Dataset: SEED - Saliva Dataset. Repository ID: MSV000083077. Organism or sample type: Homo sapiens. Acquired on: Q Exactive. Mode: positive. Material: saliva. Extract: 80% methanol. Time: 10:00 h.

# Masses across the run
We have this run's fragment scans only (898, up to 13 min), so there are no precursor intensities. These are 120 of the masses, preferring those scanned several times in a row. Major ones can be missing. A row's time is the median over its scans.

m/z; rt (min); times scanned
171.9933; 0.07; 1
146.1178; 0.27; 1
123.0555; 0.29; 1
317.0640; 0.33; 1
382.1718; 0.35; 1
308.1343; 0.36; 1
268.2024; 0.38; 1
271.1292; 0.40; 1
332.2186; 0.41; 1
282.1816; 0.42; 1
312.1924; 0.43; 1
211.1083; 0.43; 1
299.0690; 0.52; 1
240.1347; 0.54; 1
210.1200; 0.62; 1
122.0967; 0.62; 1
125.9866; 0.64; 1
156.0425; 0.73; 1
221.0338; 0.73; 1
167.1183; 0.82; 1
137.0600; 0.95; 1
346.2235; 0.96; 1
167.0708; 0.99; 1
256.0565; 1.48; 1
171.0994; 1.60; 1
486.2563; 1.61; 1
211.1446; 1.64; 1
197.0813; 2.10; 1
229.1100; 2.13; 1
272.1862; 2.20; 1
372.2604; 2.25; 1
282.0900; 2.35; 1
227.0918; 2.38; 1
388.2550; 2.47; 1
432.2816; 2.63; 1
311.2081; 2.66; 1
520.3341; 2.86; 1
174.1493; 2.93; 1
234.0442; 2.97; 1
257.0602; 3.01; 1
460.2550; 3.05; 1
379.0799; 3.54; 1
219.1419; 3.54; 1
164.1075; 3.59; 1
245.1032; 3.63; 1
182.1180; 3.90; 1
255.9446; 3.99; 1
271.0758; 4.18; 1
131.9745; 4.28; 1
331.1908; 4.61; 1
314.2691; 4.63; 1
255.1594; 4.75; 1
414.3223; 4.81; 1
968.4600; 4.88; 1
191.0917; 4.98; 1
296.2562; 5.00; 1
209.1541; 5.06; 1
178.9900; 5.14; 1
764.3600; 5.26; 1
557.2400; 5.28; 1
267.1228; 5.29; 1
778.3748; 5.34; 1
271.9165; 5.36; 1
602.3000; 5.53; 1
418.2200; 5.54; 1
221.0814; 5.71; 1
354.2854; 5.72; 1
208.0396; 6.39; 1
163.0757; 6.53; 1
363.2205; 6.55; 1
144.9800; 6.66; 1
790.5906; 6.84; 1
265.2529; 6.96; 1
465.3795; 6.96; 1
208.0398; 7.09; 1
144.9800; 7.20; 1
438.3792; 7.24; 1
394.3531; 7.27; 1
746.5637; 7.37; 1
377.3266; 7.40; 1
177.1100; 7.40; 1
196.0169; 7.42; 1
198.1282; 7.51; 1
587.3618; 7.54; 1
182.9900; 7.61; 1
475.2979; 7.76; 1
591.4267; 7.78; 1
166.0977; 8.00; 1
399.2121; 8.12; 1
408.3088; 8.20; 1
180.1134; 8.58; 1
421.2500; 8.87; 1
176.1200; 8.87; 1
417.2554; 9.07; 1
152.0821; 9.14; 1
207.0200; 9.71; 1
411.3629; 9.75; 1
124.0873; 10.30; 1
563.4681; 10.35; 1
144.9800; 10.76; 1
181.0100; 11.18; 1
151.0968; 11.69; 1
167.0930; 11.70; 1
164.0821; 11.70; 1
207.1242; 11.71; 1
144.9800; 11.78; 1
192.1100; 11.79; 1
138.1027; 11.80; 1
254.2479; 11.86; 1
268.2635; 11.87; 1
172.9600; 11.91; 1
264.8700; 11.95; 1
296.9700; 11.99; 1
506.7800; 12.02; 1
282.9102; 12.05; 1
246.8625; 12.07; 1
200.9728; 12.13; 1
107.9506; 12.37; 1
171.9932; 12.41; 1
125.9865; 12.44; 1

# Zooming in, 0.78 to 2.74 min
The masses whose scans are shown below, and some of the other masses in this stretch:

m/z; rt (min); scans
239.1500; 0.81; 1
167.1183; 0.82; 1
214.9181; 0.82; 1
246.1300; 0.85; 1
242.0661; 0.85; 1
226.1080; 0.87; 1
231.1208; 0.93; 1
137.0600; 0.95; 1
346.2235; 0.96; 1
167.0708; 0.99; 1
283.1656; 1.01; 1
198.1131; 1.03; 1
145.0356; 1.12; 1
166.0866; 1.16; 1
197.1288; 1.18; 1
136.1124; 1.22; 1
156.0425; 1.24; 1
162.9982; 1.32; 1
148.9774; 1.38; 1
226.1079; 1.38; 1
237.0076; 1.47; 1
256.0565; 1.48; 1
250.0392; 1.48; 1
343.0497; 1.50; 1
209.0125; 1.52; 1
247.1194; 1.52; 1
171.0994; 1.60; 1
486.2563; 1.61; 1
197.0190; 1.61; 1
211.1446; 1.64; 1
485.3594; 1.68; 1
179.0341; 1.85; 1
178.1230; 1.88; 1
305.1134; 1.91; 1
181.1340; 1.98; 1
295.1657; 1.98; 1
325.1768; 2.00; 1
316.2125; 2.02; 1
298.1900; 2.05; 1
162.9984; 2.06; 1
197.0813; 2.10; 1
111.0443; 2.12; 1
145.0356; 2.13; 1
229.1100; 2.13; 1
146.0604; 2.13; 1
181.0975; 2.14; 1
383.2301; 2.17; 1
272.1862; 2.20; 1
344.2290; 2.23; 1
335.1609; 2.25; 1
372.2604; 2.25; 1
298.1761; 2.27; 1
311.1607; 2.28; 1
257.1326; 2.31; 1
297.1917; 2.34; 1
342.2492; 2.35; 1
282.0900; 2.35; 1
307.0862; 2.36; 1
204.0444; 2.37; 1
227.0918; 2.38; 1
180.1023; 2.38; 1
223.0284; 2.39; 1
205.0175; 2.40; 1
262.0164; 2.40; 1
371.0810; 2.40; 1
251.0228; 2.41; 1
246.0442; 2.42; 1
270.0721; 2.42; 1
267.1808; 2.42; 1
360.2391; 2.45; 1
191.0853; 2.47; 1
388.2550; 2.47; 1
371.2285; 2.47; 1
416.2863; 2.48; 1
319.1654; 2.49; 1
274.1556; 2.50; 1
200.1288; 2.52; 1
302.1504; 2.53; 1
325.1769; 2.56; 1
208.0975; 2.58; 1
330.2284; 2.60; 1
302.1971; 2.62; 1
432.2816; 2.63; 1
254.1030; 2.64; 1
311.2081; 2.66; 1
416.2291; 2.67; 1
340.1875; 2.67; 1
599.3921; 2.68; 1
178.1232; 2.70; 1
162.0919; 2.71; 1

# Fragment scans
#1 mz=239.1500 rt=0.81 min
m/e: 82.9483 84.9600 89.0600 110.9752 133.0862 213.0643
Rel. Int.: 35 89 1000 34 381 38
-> Tentatively pentaethylene glycol, OCCOCCOCCOCCOCCO (C10H22O6, [M+H]+). Likely class: Organooxygen compounds.
Candidates for C10H22O6 [M+H]+, with the chance of each:
pentaethylene glycol, OCCOCCOCCOCCOCCO 0.58
none of these 0.42
Annotated peaks:
89.0600: C4H9O2+
133.0862: C6H13O3+

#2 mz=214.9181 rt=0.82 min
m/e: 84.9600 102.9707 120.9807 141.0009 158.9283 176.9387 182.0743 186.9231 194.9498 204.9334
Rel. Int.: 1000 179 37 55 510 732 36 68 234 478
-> Likely inorganic or metal-containing ion.

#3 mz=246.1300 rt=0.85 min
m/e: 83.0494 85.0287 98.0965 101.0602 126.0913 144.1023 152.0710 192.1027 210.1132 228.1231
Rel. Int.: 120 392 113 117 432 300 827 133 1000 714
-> No confident formula. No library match.

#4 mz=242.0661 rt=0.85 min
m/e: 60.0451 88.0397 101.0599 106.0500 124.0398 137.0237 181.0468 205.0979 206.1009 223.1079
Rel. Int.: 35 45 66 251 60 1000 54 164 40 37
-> Tentatively N-(2,3-Dihydroxybenzoyl)-serine, O=C(NC(CO)C(=O)O)c1cccc(O)c1O (C10H11NO6, [M+H]+).
Candidates for C10H11NO6 [M+H]+, with the chance of each:
N-(2,3-Dihydroxybenzoyl)-serine, O=C(NC(CO)C(=O)O)c1cccc(O)c1O 0.51
2-[(2,4-dihydroxybenzoyl)amino]-3-hydroxypropanoic acid, O=C(NC(CO)C(=O)O)c1ccc(O)cc1O 0.14
2-[(2,6-dihydroxybenzoyl)amino]-3-hydroxypropanoic acid, O=C(NC(CO)C(=O)O)c1c(O)cccc1O 0.07
none of these 0.28
Annotated peaks:
88.0397: C3H6NO2+
101.0599: C5H9O2+
106.0500: C3H8NO3+
124.0398: C6H6NO2+
137.0237: C7H5O3+

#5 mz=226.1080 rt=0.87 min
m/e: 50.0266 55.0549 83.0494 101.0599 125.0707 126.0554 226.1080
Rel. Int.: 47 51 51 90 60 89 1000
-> Ion formula C11H16NO4+; adduct and structure open. A better scan would help confirm this.
Candidates for C11H15NO4 [M+H]+, with the chance of each:
5-(3-hydroxy-2-methyl-4-oxo-1-pyridinyl)pentanoic acid, Cc1c(O)c(=O)ccn1CCCCC(=O)O 0.12
Cc1c(O)c(=O)ccn1C1CCC(CO)O1 0.03
none of these 0.85
Annotated peaks:
55.0549: C4H7+
83.0494: C5H7O+
101.0599: C5H9O2+
126.0554: C6H8NO2+
226.1080: C11H16NO4+ (precursor)

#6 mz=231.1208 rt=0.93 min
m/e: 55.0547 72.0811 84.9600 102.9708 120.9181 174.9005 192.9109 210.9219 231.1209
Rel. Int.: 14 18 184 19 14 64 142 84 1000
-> Likely inorganic or metal-containing ion.

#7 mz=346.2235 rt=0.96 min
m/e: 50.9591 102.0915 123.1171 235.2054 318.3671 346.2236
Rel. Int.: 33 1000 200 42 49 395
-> Ion formula probably C17H32NO6+. A better scan would help confirm this.
Annotated peaks:
102.0915: C5H12NO+
123.1171: C9H15+
235.2054: C16H27O+
346.2236: C17H32NO6+ (precursor)

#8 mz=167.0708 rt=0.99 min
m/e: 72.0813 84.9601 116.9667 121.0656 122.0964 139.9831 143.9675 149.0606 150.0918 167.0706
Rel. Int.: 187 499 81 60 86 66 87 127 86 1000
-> C9H11O3+; most likely C9H10O3 as [M+H]+. No structure assigned.

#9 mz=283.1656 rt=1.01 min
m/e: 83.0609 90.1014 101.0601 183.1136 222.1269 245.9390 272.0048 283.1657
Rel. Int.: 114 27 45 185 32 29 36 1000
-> Ion formula probably C14H23N2O4+.
Candidates for C14H23N2O4 [M]+, with the chance of each:
Cc1n(CCCCC(=O)O)cc[n+]1CCCCC(=O)O (in silico) 0.16
none of these 0.84
Annotated peaks:
83.0609: C4H7N2+
101.0601: C5H9O2+
183.1136: C9H15N2O2+
283.1657: C14H23N2O4+ (precursor)

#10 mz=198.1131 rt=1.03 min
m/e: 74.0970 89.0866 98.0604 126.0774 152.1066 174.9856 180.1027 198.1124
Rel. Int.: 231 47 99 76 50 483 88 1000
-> Ion formula probably C10H16NO3+.

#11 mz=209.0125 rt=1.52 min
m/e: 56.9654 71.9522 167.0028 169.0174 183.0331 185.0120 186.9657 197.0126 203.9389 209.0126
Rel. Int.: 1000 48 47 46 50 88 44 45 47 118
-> Reads as calcium adduct ion (CaC8H9O4+).

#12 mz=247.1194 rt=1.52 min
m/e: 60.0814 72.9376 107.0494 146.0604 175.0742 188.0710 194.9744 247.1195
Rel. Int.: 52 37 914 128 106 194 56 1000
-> Ion formula probably C12H15N4O2+.
Annotated peaks:
60.0814: C3H10N+
107.0494: C7H7O+
146.0604: C9H8NO+
175.0742: C9H9N3O+•
188.0710: C11H10NO2+ (loss of CH5N3)
247.1195: C12H15N4O2+ (precursor)

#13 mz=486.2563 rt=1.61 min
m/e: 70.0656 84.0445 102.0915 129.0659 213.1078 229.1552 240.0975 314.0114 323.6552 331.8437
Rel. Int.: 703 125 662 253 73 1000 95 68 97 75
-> C21H36N5O8+; most likely C21H35N5O8 as [M+H]+. No structure assigned.
Annotated peaks:
70.0656: C4H8N+
84.0445: C4H6NO+
102.0915: C5H12NO+
129.0659: C5H9N2O2+
213.1078: C6H17N2O6+
229.1552: C11H21N2O3+
240.0975: C10H14N3O4+

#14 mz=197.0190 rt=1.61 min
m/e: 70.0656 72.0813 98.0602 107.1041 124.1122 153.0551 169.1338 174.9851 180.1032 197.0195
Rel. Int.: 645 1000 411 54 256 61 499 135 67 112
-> No confident formula. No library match.

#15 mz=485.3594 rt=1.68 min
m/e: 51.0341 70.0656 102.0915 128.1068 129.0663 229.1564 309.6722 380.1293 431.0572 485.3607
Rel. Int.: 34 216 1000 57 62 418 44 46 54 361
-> C26H49N2O6+; most likely C26H48N2O6 as [M+H]+. No structure assigned.
Candidates for C26H48N2O6 [M+H]+, with the chance of each:
CC1(C)CC(OC(=O)CCC(=O)OC2CC(C)(C)N(CCO)C(C)(C)C2)CC(C)(C)N1CCO 0.45
CC(O)N1C(C)(C)CC(OC(=O)CCC(=O)OC2CC(C)(C)N(C(C)O)C(C)(C)C2)CC1(C)C 0.16
CCON1C(C)(C)CC(OC(=O)CCC(=O)OC2CC(C)(C)N(OCC)C(C)(C)C2)CC1(C)C 0.13
CC1(C)CC(C(CC(=O)O)(C(=O)O)C2CC(C)(C)N(CCO)C(C)(C)C2)CC(C)(C)N1CCO 0.04
none of these 0.22
Annotated peaks:
70.0656: C4H8N+
102.0915: C5H12NO+
128.1068: C7H14NO+
129.0663: C5H9N2O2+
485.3607: C26H49N2O6+ (precursor)

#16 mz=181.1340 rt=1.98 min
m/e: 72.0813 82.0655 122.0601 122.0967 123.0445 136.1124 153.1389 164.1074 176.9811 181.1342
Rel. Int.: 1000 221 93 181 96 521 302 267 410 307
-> Ion formula C10H17N2O+; adduct and structure open.
Candidates for C10H16N2O [M+H]+, with the chance of each:
Cc1ccc(C=O)n1CCCCN (in silico) 0.09
4-(4-aminobutylamino)phenol, NCCCCNc1ccc(O)cc1 0.04
none of these 0.87
Annotated peaks:
72.0813: C4H10N+
82.0655: C5H8N+ (loss of C5H9NO)
122.0601: C7H8NO+ (loss of C3H9N)
122.0967: C8H12N+ (loss of C2H5NO)
136.1124: C9H14N+ (loss of CH3NO)
153.1389: C9H17N2+ (loss of CO)
164.1074: C10H14NO+ (loss of NH3)
181.1342: C10H17N2O+ (precursor)

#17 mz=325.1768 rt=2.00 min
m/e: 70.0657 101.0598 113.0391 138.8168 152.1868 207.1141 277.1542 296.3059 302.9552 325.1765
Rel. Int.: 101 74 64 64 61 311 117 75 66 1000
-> Ion formula probably C16H25N2O5+.
Candidates for C16H24N2O5 [M+H]+, with the chance of each:
COc1ccnc(N(CCCCC(=O)O)C(=O)OC(C)(C)C)c1 0.12
none of these 0.88
Annotated peaks:
70.0657: C4H8N+
101.0598: C5H9O2+
113.0391: C9H5+
207.1141: C11H15N2O2+
325.1765: C16H25N2O5+ (precursor)

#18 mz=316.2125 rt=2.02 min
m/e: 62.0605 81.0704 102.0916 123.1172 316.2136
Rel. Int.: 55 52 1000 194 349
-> C16H30NO5+; most likely C16H29NO5 as [M+H]+. No structure assigned. Likely class: Fatty Acyls.
Candidates for C16H29NO5 [M+H]+, with the chance of each:
COC(=O)CCC(=O)OCCN1C(C)(C)CC(O)CC1(C)C 0.11
CC1(C)CC(OC(=O)CCCC(=O)O)CC(C)(C)N1CCO (in silico) 0.03
COC(=O)CCC(=O)OC1CC(C)(C)N(CCO)C(C)(C)C1 (in silico) 0.03
none of these 0.83
Annotated peaks:
62.0605: C2H8NO+
81.0704: C6H9+
102.0916: C5H12NO+
123.1172: C9H15+
316.2136: C16H30NO5+ (precursor)

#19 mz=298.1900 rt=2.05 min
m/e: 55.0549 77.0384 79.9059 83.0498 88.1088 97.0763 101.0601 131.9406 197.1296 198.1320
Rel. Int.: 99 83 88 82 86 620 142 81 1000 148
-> Small ions: 97.0763 C5H9N2+, 83.0498 C5H7O+, 77.0384 C6H5+, 55.0549 C4H7+. No confident formula. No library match.

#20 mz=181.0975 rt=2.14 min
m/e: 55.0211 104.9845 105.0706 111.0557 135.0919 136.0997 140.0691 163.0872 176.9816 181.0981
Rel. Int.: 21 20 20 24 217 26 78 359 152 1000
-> Ion formula C9H13N2O2+; adduct and structure open.
Annotated peaks:
105.0706: C8H9+ (loss of CH4N2O2)
111.0557: C5H7N2O+ (loss of C4H6O)
135.0919: C8H11N2+ (loss of CH2O2)
163.0872: C9H11N2O+ (loss of H2O)
181.0981: C9H13N2O2+ (precursor)

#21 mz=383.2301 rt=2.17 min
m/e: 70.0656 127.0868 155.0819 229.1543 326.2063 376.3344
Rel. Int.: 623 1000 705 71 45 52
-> C18H31N4O5+; most likely C18H30N4O5 as [M+H]+. No structure assigned.
Candidates for C18H30N4O5 [M+H]+, with the chance of each:
CC(C)CC(NC(=O)C1CCCN1C(=O)C1CCCN1C(=O)CN)C(=O)O (in silico) 0.10
CCC(C)C(NC(=O)C1CCCN1C(=O)C1CCCN1C(=O)CN)C(=O)O (in silico) 0.06
none of these 0.84
Annotated peaks:
70.0656: C4H8N+
127.0868: C6H11N2O+
155.0819: C7H11N2O2+

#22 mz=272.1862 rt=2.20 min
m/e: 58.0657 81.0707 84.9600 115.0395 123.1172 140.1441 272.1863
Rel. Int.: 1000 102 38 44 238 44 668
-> C14H26NO4+; most likely C14H25NO4 as [M+H]+. No structure assigned. Likely class: Fatty Acyls.
Candidates for C14H25NO4 [M+H]+, with the chance of each:
COC(=O)CCC(=O)OC1CC(C)(C)NC(C)(C)C1 0.25
CC1(C)CC(OC(=O)CCCC(=O)O)CC(C)(C)N1 0.23
CC(CC(=O)OC1CC(C)(C)NC(C)(C)C1)C(=O)O 0.04
none of these 0.48
Annotated peaks:
58.0657: C3H8N+
81.0707: C6H9+
115.0395: C5H7O3+
123.1172: C9H15+
140.1441: C9H18N+
272.1863: C14H26NO4+ (precursor)

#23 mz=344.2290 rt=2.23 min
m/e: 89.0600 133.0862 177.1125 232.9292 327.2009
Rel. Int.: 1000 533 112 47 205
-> C14H30O8, seen as [M+NH4]+; assigned to heptaethylene glycol, OCCOCCOCCOCCOCCOCCOCCO. Likely class: Organooxygen compounds.
Candidates for C14H30O8 [M+NH4]+, with the chance of each:
heptaethylene glycol, OCCOCCOCCOCCOCCOCCOCCO 0.95
none of these 0.05
Annotated peaks:
89.0600: C4H9O2+ (piece *CCOCCO)
133.0862: C6H13O3+ (piece *CCOCCOCCO)
177.1125: C8H17O4+ (piece *CCOCCOCCOCCO)
327.2009: C14H31O8+ (loss of NH3)

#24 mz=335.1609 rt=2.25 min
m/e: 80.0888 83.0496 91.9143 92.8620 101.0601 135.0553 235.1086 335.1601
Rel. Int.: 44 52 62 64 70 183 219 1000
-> Ion formula probably C17H23N2O5+.
Annotated peaks:
83.0496: C5H7O+
101.0601: C5H9O2+
135.0553: C7H7N2O+
235.1086: C12H15N2O3+
335.1601: C17H23N2O5+ (precursor)

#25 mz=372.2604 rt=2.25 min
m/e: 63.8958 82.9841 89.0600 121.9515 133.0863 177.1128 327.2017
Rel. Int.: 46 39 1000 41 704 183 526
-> C16H38NO8+; most likely C16H34O8 as [M+NH4]+. No structure assigned. Likely class: Organooxygen compounds.
Candidates for C16H34O8 [M+NH4]+, with the chance of each:
CCOCCOCCOCCOCCOCCOCCOCCO 0.20
none of these 0.80
Annotated peaks:
89.0600: C4H9O2+
133.0863: C6H13O3+
177.1128: C8H17O4+
327.2017: C14H31O8+ (loss of C2H7N)

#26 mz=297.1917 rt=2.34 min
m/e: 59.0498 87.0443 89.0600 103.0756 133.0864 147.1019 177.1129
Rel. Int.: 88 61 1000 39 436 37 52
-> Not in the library, but it fragments like Tetraethyleneglycol monobutyl ether (CCCCOCCOCCOCCOCCO) offset by +46.0055 = +CH2O2. That gives C13H28O7 ([M+H]+). The scaffold is a hypothesis.
Annotated peaks:
59.0498: C3H7O+
87.0443: C4H7O2+
89.0600: C4H9O2+
103.0756: C5H11O2+
133.0864: C6H13O3+
147.1019: C7H15O3+
177.1129: C8H17O4+

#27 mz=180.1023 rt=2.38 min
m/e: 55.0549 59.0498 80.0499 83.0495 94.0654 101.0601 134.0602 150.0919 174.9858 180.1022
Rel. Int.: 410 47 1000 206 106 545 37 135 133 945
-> Ion formula C10H14NO2+; adduct and structure open.
Candidates for C10H14NO2 [M]+, with the chance of each:
carboxybutylpyridinium, O=C(O)CCCC[n+]1ccccc1 0.29
none of these 0.71
Annotated peaks:
55.0549: C4H7+
59.0498: C3H7O+
80.0499: C5H6N+
83.0495: C5H7O+ (loss of C5H7NO)
94.0654: C6H8N+ (loss of C4H6O2)
101.0601: C5H9O2+ (loss of C5H5N)
150.0919: C9H12NO+ (loss of CH2O)
180.1022: C10H14NO2+ (precursor)

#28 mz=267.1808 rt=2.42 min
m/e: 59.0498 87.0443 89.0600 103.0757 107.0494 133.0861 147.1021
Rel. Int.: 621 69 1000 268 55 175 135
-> C12H27O6+; most likely C12H26O6 as [M+H]+. No structure assigned. Likely class: Organooxygen compounds.
Candidates for C12H26O6 [M+H]+, with the chance of each:
CC(O)COCCOCCOCCOCC(C)O 0.08
CC(CO)OCCOCCOCCOC(C)CO 0.05
OCCCOCCOCCOCCOCCCO 0.05
CC(CO)OCC(C)OCCOCCOCCO (in silico) 0.04
CC(O)COC(C)COCCOCCOCCO (in silico) 0.03
none of these 0.75
Annotated peaks:
59.0498: C3H7O+
87.0443: C4H7O2+
89.0600: C4H9O2+
103.0757: C5H11O2+
107.0494: C7H7O+
133.0861: C6H13O3+
147.1021: C7H15O3+

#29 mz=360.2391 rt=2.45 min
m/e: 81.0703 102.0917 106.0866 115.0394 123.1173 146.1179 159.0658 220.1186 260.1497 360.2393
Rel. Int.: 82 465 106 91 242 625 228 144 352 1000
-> C18H34NO6+; most likely C18H33NO6 as [M+H]+. No structure assigned.
Candidates for C18H33NO6 [M+H]+, with the chance of each:
COC(=O)CCC(=O)OCCOCCN1C(C)(C)CC(O)CC1(C)C (in silico) 0.13
COC(=O)CCC(=O)OC1CC(C)(C)N(OCC(C)(C)O)C(C)(C)C1 0.07
none of these 0.80
Annotated peaks:
81.0703: C6H9+
102.0917: C5H12NO+
106.0866: C4H12NO2+
115.0394: C5H7O3+
123.1173: C9H15+
146.1179: C7H16NO2+
159.0658: C7H11O4+
220.1186: C9H18NO5+
260.1497: C12H22NO5+
360.2393: C18H34NO6+ (precursor)

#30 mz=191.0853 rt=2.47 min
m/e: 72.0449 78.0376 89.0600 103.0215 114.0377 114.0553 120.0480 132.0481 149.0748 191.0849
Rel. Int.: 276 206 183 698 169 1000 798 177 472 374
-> C7H15N2O2S+; most likely C7H14N2O2S as [M+H]+. No structure assigned. Likely class: Carboxylic acids and derivatives.
Candidates for C7H14N2O2S [M+H]+, with the chance of each:
S-[2-(3-aminopropanoylamino)ethyl] ethanethioate, CC(=O)SCCNC(=O)CCN 0.38
CC(=O)NCCC(=O)SCCN (in silico) 0.04
none of these 0.58
Annotated peaks:
72.0449: C3H6NO+
78.0376: C2H8NS+
103.0215: C4H7OS+ (loss of C3H8N2O)
114.0377: C5H8NS+ (loss of C2H7NO2)
114.0553: C5H8NO2+ (loss of C2H7NS)
120.0480: C4H10NOS+ (loss of C3H5NO)
132.0481: C5H10NOS+ (loss of C2H5NO)
149.0748: C5H13N2OS+ (loss of C2H2O)
191.0849: C7H15N2O2S+ (precursor)

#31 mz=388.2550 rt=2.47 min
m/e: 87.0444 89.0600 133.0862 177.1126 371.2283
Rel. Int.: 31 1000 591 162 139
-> C16H34O9, seen as [M+NH4]+; assigned to Octaethylene glycol, OCCOCCOCCOCCOCCOCCOCCOCCO. Likely class: Organooxygen compounds.
Candidates for C16H34O9 [M+NH4]+, with the chance of each:
Octaethylene glycol, OCCOCCOCCOCCOCCOCCOCCOCCO 0.90
none of these 0.10
Annotated peaks:
89.0600: C4H9O2+ (piece *CCOCCO)
133.0862: C6H13O3+ (piece *CCOCCOCCO)
177.1126: C8H17O4+ (piece *CCOCCOCCOCCO)
371.2283: C16H35O9+ (loss of NH3)

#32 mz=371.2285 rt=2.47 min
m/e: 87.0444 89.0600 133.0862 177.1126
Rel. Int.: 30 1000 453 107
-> Appears at about the same time as scan 31, and the two masses fit one molecule, C16H34O9, as [M+NH4]+ there and [M+H]+ here. That would make the ion C16H35O9+.
Annotated peaks:
89.0600: C4H9O2+
133.0862: C6H13O3+
177.1126: C8H17O4+

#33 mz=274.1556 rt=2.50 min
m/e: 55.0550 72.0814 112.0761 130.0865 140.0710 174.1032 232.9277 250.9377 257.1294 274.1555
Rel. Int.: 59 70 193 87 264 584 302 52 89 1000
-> C15H20N3O2+; most likely C15H19N3O2 as [M+H]+. No structure assigned.
Annotated peaks:
55.0550: C4H7+
72.0814: C4H10N+
112.0761: C6H10NO+
130.0865: C6H12NO2+
140.0710: C7H10NO2+
174.1032: C10H12N3+
257.1294: C15H17N2O2+ (loss of NH3)
274.1555: C15H20N3O2+ (precursor)

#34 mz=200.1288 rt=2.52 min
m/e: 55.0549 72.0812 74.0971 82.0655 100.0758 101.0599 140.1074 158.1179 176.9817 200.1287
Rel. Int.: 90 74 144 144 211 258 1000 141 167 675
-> Ion formula C10H18NO3+; adduct and structure open.
Annotated peaks:
55.0549: C4H7+
72.0812: C4H10N+
74.0971: C4H12N+
82.0655: C5H8N+
100.0758: C5H10NO+
101.0599: C5H9O2+ (loss of C5H9NO)
140.1074: C8H14NO+ (loss of C2H4O2)
158.1179: C8H16NO2+ (loss of C2H2O)
200.1287: C10H18NO3+ (precursor)

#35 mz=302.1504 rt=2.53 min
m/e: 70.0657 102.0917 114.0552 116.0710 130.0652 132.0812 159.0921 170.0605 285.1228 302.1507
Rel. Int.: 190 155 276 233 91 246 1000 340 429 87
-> [M+H]+ of C16H19N3O3: trp-pro, NC(Cc1c[nH]c2ccccc12)C(=O)N1CCCC1C(=O)O, or an isomer much like it. Likely class: Carboxylic acids and derivatives.
Annotated peaks:
70.0657: C4H8N+
102.0917: C5H12NO+
114.0552: C5H8NO2+
116.0710: C5H10NO2+
130.0652: C9H8N+
132.0812: C9H10N+
159.0921: C10H11N2+
170.0605: C11H8NO+
302.1507: C16H20N3O3+ (precursor)

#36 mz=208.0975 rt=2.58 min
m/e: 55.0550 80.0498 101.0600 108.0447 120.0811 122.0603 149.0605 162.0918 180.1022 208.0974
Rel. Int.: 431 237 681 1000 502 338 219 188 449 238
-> Ion formula C11H14NO3+; adduct and structure open.
Candidates, with the chance of each:
5-[2-formyl-5-(hydroxymethyl)pyrrol-1-yl]pentanoic acid, O=Cc1ccc(CO)n1CCCCC(=O)O as [M+H-H2O]+ (in silico) 0.06
CC(C)C1C(=O)OCc2ccc(C=O)n21 as [M+H]+ 0.06
CC(CC(=O)O)Cn1c(C=O)ccc1CO as [M+H-H2O]+ (in silico) 0.03
none of these 0.85
Annotated peaks:
55.0550: C4H7+
80.0498: C5H6N+
101.0600: C5H9O2+
108.0447: C6H6NO+
120.0811: C8H10N+ (loss of C3H4O3)
122.0603: C7H8NO+ (loss of C4H6O2)
149.0605: C9H9O2+ (loss of C2H5NO)
162.0918: C10H12NO+ (loss of CH2O2)
180.1022: C10H14NO2+ (loss of CO)
208.0974: C11H14NO3+ (precursor)

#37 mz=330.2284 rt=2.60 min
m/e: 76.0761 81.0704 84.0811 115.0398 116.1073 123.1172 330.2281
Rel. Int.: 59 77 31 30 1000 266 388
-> C17H32NO5+; most likely C17H31NO5 as [M+H]+. No structure assigned.
Candidates for C17H31NO5 [M+H]+, with the chance of each:
COCCN1C(C)(C)CC(OC(=O)CCCC(=O)O)CC1(C)C (in silico) 0.09
COCCN1C(C)(C)CC(OC(=O)CCC(=O)OC)CC1(C)C (in silico) 0.06
none of these 0.85
Annotated peaks:
76.0761: C3H10NO+
81.0704: C6H9+
116.1073: C6H14NO+
123.1172: C9H15+
330.2281: C17H32NO5+ (precursor)

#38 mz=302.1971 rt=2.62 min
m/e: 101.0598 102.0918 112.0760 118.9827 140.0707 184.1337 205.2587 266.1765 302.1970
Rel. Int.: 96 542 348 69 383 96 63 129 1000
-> Ion formula C15H28NO5+; adduct and structure open.
Annotated peaks:
101.0598: C5H9O2+
102.0918: C5H12NO+
112.0760: C6H10NO+
140.0707: C7H10NO2+
184.1337: C10H18NO2+
266.1765: C15H24NO3+ (loss of 2 H2O)
302.1970: C15H28NO5+ (precursor)

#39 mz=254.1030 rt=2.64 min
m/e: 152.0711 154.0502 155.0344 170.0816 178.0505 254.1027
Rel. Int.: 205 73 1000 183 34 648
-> Ion formula C12H16NO5+; adduct and structure open.
Annotated peaks:
152.0711: C8H10NO2+
154.0502: C7H8NO3+
155.0344: C7H7O4+ (loss of C5H9NO)
170.0816: C8H12NO3+ (loss of C4H4O2)
254.1027: C12H16NO5+ (precursor)

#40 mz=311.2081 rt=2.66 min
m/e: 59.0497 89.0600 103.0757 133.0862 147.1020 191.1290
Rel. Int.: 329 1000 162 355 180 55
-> C14H31O7+; most likely C14H30O7 as [M+H]+. No structure assigned. Likely class: Organooxygen compounds.
Candidates for C14H30O7 [M+H]+, with the chance of each:
CC(O)COC(C)COCCOCCOCCOCCO (in silico) 0.08
CC(CO)OCC(C)OCCOCCOCCOCCO (in silico) 0.07
CC(O)COCCOCCOCCOCCOCC(C)O (in silico) 0.03
none of these 0.82
Annotated peaks:
59.0497: C3H7O+
89.0600: C4H9O2+
103.0757: C5H11O2+
133.0862: C6H13O3+
147.1020: C7H15O3+
191.1290: C9H19O4+

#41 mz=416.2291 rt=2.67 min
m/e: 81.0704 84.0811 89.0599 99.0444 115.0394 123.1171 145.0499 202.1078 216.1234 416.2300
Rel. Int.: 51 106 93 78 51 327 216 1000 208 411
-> Ion formula C20H34NO8+; adduct and structure open.
Annotated peaks:
81.0704: C6H9+
84.0811: C5H10N+
89.0599: C4H9O2+
99.0444: C5H7O2+
115.0394: C5H7O3+
123.1171: C9H15+
145.0499: C6H9O4+
202.1078: C9H16NO4+
216.1234: C10H18NO4+
416.2300: C20H34NO8+ (precursor)

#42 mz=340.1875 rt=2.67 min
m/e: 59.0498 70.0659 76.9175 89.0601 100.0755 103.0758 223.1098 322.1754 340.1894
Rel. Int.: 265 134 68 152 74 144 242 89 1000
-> C16H26N3O5+; most likely C16H25N3O5 as [M+H]+. No structure assigned.
Annotated peaks:
59.0498: C3H7O+
70.0659: C4H8N+
89.0601: C4H9O2+
100.0755: C5H10NO+
103.0758: C5H11O2+
340.1894: C16H26N3O5+ (precursor)

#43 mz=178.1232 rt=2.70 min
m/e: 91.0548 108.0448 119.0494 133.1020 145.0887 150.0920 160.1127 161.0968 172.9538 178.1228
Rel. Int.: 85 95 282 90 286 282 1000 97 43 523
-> Ion formula C11H16NO+; adduct and structure open. Likely class: Organooxygen compounds.
Annotated peaks:
91.0548: C7H7+ (loss of C4H9NO)
108.0448: C6H6NO+ (loss of C5H10)
119.0494: C8H7O+ (loss of C3H9N)
133.1020: C10H13+ (loss of CH3NO)
145.0887: C10H11N+•
150.0920: C9H12NO+ (loss of C2H4)
160.1127: C11H14N+ (loss of H2O)
161.0968: C11H13O+ (loss of NH3)
178.1228: C11H16NO+ (precursor)

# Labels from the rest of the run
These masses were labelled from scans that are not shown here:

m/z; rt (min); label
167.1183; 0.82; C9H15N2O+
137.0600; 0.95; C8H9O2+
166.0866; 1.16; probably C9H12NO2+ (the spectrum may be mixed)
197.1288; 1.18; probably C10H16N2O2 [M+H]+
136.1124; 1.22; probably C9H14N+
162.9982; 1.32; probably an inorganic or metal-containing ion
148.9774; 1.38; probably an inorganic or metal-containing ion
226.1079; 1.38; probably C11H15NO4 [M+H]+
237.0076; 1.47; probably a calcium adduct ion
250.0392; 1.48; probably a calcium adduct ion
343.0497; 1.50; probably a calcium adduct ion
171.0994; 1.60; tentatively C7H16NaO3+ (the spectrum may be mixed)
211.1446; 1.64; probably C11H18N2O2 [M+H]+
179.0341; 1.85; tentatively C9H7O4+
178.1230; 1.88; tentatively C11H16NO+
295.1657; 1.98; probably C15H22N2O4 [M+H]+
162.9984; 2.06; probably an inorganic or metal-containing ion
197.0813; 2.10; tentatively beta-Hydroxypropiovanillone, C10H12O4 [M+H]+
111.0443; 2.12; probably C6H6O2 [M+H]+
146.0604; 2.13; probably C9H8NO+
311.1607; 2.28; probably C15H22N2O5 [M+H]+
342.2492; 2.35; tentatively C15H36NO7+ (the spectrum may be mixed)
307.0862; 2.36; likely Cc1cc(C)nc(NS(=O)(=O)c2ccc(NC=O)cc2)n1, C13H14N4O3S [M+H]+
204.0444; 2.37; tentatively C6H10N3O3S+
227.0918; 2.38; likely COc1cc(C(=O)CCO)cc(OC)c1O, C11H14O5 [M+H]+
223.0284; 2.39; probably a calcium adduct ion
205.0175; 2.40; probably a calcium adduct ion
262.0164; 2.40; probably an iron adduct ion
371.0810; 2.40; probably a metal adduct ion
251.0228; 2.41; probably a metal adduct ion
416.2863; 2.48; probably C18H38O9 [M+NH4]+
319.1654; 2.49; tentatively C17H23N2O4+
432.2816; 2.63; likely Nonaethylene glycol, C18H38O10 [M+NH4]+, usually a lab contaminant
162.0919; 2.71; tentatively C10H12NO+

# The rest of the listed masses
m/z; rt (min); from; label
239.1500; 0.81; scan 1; tentatively pentaethylene glycol, C10H22O6 [M+H]+, usually a lab contaminant
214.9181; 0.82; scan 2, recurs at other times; probably an inorganic or metal-containing ion (perhaps background, or a peak's tail)
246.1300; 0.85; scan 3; not assigned
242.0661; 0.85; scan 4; tentatively N-(2,3-Dihydroxybenzoyl)-serine, C10H11NO6 [M+H]+
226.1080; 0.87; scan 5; probably C11H16NO4+
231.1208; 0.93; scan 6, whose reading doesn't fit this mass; not assigned
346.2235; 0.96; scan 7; tentatively C17H32NO6+
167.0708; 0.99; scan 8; probably C9H10O3 [M+H]+
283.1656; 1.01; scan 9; tentatively C14H23N2O4+
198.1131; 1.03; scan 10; tentatively C10H16NO3+
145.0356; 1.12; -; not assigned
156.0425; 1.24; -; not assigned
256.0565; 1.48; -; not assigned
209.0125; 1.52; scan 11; probably a calcium adduct ion
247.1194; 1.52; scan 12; tentatively C12H15N4O2+
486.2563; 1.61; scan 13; probably C21H35N5O8 [M+H]+
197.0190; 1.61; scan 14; not assigned
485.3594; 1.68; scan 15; probably C26H48N2O6 [M+H]+
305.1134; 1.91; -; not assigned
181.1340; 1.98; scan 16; C10H17N2O+
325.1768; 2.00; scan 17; tentatively C16H25N2O5+
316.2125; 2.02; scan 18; probably C16H29NO5 [M+H]+
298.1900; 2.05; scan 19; not assigned
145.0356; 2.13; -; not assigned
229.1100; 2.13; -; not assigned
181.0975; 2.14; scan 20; C9H13N2O2+
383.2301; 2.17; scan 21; probably C18H30N4O5 [M+H]+
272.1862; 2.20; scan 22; probably C14H25NO4 [M+H]+
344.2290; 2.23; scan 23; heptaethylene glycol, C14H30O8 [M+NH4]+, usually a lab contaminant
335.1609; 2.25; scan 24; tentatively C17H23N2O5+
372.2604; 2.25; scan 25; probably C16H34O8 [M+NH4]+
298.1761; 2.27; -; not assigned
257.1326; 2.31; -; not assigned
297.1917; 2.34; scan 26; probably C13H28O7 [M+H]+
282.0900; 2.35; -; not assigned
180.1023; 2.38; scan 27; C10H14NO2+
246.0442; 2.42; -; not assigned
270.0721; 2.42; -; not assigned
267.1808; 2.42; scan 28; probably C12H26O6 [M+H]+
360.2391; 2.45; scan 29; probably C18H33NO6 [M+H]+
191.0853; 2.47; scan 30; probably C7H14N2O2S [M+H]+
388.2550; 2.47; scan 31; Octaethylene glycol, C16H34O9 [M+NH4]+, usually a lab contaminant
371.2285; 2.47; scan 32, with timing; probably [M+H]+ of the molecule that gives 388.2550 (Octaethylene glycol), usually a lab contaminant
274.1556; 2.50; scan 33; probably C15H19N3O2 [M+H]+
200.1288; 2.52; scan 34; C10H18NO3+
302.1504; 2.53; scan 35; trp-pro or an isomer, C16H19N3O3 [M+H]+
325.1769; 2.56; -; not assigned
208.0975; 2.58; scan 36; C11H14NO3+
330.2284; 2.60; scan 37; probably C17H31NO5 [M+H]+
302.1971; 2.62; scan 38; C15H28NO5+
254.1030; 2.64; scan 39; C12H16NO5+
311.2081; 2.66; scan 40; probably C14H30O7 [M+H]+
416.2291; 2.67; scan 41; C20H34NO8+
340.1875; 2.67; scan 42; probably C16H25N3O5 [M+H]+
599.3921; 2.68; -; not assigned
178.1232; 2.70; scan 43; C11H16NO+

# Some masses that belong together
- At 2.47 min, 2 masses probably come from one molecule, Octaethylene glycol (C16H34O9), usually a lab contaminant: 388.2550 [M+NH4]+ and 371.2285 [M+H]+.